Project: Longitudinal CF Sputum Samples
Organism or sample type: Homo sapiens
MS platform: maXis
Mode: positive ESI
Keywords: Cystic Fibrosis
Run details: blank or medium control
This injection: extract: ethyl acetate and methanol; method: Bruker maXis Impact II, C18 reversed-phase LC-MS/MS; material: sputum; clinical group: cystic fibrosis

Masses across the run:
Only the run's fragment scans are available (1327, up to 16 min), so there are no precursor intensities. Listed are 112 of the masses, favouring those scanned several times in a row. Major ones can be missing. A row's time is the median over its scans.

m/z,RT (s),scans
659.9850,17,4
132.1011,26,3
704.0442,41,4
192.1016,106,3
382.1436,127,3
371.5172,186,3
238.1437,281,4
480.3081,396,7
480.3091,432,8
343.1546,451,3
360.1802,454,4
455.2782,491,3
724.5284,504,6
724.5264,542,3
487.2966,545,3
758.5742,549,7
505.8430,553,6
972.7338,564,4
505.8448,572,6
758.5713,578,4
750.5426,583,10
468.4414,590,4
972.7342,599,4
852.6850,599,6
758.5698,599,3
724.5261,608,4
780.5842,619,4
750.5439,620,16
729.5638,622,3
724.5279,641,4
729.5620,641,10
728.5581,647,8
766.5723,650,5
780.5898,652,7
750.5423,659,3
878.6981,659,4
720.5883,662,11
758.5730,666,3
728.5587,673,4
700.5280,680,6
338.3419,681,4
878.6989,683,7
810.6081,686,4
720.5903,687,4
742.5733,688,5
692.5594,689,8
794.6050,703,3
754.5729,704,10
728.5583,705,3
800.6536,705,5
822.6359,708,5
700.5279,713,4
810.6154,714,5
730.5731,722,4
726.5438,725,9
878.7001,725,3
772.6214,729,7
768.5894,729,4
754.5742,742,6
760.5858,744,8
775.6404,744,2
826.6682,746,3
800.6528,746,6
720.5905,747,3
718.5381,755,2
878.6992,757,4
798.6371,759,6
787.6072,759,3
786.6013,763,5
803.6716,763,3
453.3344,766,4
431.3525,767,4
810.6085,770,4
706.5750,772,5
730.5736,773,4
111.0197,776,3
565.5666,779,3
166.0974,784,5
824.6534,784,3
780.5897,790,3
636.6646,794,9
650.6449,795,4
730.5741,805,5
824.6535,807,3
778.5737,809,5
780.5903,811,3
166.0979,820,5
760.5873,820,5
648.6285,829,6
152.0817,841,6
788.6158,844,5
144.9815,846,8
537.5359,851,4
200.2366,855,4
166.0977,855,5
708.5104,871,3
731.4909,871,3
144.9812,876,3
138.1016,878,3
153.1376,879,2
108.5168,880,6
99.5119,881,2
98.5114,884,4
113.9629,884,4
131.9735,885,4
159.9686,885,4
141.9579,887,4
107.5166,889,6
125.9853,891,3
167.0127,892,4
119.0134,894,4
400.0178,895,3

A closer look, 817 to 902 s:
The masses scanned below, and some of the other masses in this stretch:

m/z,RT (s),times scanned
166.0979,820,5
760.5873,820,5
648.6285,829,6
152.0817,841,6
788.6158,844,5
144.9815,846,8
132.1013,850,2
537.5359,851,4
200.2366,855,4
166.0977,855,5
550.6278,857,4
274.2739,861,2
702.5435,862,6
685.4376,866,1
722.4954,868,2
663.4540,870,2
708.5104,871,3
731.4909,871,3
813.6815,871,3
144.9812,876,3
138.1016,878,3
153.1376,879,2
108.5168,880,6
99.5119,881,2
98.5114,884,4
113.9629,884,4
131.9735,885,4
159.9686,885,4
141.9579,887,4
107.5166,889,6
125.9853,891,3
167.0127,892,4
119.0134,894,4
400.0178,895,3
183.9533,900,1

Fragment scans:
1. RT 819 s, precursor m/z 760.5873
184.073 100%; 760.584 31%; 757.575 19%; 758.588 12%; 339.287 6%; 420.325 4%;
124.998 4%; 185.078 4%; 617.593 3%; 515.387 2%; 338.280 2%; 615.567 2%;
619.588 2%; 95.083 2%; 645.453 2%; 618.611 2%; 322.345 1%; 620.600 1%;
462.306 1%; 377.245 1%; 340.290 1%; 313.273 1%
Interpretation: Fragments are those of a phosphatidylcholine. Mass fits PC 34:1, C42H82NO8P, as [M+H]+.
Peaks:
  339.287 C21H39O3+
  760.584 C42H83NO8P+ (precursor)

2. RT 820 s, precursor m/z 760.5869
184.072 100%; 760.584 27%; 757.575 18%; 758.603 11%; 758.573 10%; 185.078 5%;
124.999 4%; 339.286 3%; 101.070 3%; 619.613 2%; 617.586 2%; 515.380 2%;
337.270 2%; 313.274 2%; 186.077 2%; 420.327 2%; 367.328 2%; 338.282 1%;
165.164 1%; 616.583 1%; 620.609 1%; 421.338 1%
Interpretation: phosphatidylcholine; PC 34:1; C42H82NO8P; [M+H]+.

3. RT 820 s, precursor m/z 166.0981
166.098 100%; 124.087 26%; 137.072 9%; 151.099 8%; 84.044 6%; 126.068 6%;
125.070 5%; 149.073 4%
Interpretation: Likely formula C8H11N3O ([M+H]+, ion C8H12N3O+). Confidence 0.93.
Possible structures for C8H11N3O [M+H]+ (probability):
  CC(=O)Nc1cnc(C)nc1C (in silico): 0.07
  N-(2,5-dimethylpyrimidin-4-yl)acetamide, CC(=O)Nc1nc(C)ncc1C (in silico): 0.07
  N-(4,6-dimethylpyrimidin-2-yl)acetamide, CC(=O)Nc1nc(C)cc(C)n1: 0.06
  1-(4,6-dimethyl-1,3,5-triazin-2-yl)propan-2-one, CC(=O)Cc1nc(C)nc(C)n1: 0.06
  N-(2,6-dimethylpyrimidin-4-yl)acetamide, CC(=O)Nc1cc(C)nc(C)n1 (in silico): 0.03
  other: 0.71
Peaks:
  84.044 C4H6NO+ loss of C4H6N2
  124.087 C6H10N3+ loss of C2H2O
  125.070 C6H9N2O+ loss of C2H3N
  137.072 C7H9N2O+ loss of CH3N
  166.098 C8H12N3O+ (precursor)

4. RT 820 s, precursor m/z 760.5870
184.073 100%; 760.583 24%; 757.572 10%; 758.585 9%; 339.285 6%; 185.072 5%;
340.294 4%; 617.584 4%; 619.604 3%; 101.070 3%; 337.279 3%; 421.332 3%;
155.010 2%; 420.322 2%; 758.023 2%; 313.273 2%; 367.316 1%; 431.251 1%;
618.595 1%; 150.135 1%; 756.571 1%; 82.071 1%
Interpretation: Lipid: PC 34:1 (C42H82NO8P, [M+H]+).

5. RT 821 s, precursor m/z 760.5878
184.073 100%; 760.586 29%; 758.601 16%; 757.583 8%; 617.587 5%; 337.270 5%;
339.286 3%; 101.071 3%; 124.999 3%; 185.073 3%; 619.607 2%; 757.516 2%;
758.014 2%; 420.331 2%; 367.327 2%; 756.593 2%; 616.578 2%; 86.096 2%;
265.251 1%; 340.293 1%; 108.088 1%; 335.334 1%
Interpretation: phosphatidylcholine; PC 34:1; C42H82NO8P; [M+H]+.
Peaks:
  337.270 C21H37O3+
  617.587 C41H77O3+
  760.586 C42H83NO8P+ (precursor)

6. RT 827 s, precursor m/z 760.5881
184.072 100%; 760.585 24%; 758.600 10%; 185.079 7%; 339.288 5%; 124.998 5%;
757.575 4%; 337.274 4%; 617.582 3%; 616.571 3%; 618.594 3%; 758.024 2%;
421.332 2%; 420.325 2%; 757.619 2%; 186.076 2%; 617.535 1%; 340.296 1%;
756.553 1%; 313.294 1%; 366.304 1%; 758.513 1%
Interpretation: phosphatidylcholine; PC 34:1; C42H82NO8P; [M+H]+.
Peaks:
  185.079 C9H13O4+
  337.274 C21H37O3+
  339.288 C21H39O3+
  760.585 C42H83NO8P+ (precursor)

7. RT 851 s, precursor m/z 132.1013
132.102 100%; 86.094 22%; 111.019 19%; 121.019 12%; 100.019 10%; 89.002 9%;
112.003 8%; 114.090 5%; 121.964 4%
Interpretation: Likely formula C6H13NO2 ([M+H]+, ion C6H14NO2+).

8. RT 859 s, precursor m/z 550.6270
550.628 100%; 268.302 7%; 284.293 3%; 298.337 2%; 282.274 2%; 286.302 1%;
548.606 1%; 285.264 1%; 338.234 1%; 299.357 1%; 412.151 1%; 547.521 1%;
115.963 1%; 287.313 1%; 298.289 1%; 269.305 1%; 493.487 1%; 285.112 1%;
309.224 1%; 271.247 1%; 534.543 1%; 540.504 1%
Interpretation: Tentative composition C38H80N+.

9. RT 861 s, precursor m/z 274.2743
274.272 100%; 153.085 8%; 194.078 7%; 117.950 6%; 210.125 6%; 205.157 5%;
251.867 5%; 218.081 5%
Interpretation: Tentative composition C16H36NO2+. A better scan would help confirm this.

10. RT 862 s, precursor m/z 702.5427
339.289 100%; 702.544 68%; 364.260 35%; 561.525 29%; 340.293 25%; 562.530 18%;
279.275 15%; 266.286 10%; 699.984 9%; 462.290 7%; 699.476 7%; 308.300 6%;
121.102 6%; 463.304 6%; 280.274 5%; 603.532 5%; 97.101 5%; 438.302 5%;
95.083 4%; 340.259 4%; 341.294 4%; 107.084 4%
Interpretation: Likely formula C39H76NO7P ([M+H]+, ion C39H77NO7P+). A better scan would help confirm this. Confidence 0.91.
Peaks:
  97.101 C7H13+
  121.102 C9H13+
  339.289 C21H39O3+
  340.259 C16H39NO4P+
  561.525 C37H69O3+
  562.530 C33H73NO3P+
  603.532 C39H71O4+
  702.544 C39H77NO7P+ (precursor)

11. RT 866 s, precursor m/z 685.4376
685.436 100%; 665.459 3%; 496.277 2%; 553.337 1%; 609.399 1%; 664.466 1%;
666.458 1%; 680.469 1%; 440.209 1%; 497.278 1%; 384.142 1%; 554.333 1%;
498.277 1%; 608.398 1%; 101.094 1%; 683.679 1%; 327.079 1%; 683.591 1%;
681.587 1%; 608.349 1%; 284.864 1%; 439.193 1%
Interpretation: Tentative composition C42H63NaO4P+. This ion alone may not settle the call.

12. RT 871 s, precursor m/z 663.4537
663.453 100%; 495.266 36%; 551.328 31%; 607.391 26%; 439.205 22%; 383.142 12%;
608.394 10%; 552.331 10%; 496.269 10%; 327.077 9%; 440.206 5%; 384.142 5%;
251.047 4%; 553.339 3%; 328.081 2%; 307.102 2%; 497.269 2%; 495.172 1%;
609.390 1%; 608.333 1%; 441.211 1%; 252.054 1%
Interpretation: C42H63O4P, seen as [M+H]+. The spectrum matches Tris(2,4-di-tert-butylphenyl)phosphate, CC(C)(C)c1ccc(OP(=O)(Oc2ccc(C(C)(C)C)cc2C(C)(C)C)Oc2ccc(C(C)(C)C)cc2C(C)(C)C)c(C(C)(C)C)c1 (MSI level 2).
Peaks:
  383.142 C22H24O4P+
  439.205 C26H32O4P+
  495.266 C30H40O4P+
  551.328 C34H48O4P+
  553.339 C34H50O4P+
  607.391 C38H56O4P+ loss of C4H8
  663.453 C42H64O4P+ (precursor)

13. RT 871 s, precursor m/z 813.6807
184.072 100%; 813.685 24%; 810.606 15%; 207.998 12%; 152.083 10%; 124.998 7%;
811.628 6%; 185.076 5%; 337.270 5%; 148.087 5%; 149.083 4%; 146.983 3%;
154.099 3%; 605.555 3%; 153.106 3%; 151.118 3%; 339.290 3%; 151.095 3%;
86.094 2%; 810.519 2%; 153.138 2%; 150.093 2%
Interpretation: Likely formula C47H93N2O6P ([M+H]+, ion C47H94N2O6P+). Confidence 0.87. Likely class: Sphingolipids.
Peaks:
  207.998 C5H7NO6P+
  813.685 C47H94N2O6P+ (precursor)

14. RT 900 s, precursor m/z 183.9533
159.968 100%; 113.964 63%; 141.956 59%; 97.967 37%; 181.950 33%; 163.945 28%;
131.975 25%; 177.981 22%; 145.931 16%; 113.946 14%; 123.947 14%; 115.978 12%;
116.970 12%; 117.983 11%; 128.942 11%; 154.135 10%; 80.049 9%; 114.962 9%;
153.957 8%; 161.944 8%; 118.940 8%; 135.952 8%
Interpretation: Likely inorganic or metal-containing ion. Confidence 0.80.

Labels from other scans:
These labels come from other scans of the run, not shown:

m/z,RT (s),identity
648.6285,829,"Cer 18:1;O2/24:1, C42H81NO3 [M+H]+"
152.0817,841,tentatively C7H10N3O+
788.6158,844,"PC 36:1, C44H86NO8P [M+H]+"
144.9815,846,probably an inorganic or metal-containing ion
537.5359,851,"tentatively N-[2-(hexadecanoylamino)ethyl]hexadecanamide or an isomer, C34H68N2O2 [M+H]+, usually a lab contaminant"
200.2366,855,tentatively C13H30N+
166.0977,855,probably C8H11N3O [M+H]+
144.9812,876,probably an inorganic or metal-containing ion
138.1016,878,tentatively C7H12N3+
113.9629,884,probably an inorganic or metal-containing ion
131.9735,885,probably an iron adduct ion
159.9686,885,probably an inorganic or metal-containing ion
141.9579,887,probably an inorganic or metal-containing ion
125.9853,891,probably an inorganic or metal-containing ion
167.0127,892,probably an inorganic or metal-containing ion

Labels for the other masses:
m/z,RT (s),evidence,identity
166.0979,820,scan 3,probably C8H11N3O [M+H]+
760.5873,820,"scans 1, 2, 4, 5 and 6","PC 34:1, C42H82NO8P [M+H]+"
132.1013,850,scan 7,probably C6H13NO2 [M+H]+
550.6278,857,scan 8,tentatively C38H80N+
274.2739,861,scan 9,tentatively C16H36NO2+
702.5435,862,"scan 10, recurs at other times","probably C39H76NO7P [M+H]+ (perhaps background, or a peak's tail)"
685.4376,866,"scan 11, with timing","probably [M+Na]+ of the molecule that gives 663.4540 (putatively Tris(2,4-di-tert-butylphenyl)phosphate), usually a lab contaminant"
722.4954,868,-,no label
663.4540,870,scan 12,"putatively Tris(2,4-di-tert-butylphenyl)phosphate, C42H63O4P [M+H]+, usually a lab contaminant"
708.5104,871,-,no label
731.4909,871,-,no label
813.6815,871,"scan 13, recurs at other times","probably C47H93N2O6P [M+H]+ (perhaps background, or a peak's tail)"
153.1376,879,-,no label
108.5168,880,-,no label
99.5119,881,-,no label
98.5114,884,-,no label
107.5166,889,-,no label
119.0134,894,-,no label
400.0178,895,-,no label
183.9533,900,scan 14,probably an inorganic or metal-containing ion

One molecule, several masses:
- At 870 s, 2 masses probably come from one molecule, putatively Tris(2,4-di-tert-butylphenyl)phosphate (C42H63O4P), usually a lab contaminant: 663.4540 [M+H]+ and 685.4376 [M+Na]+.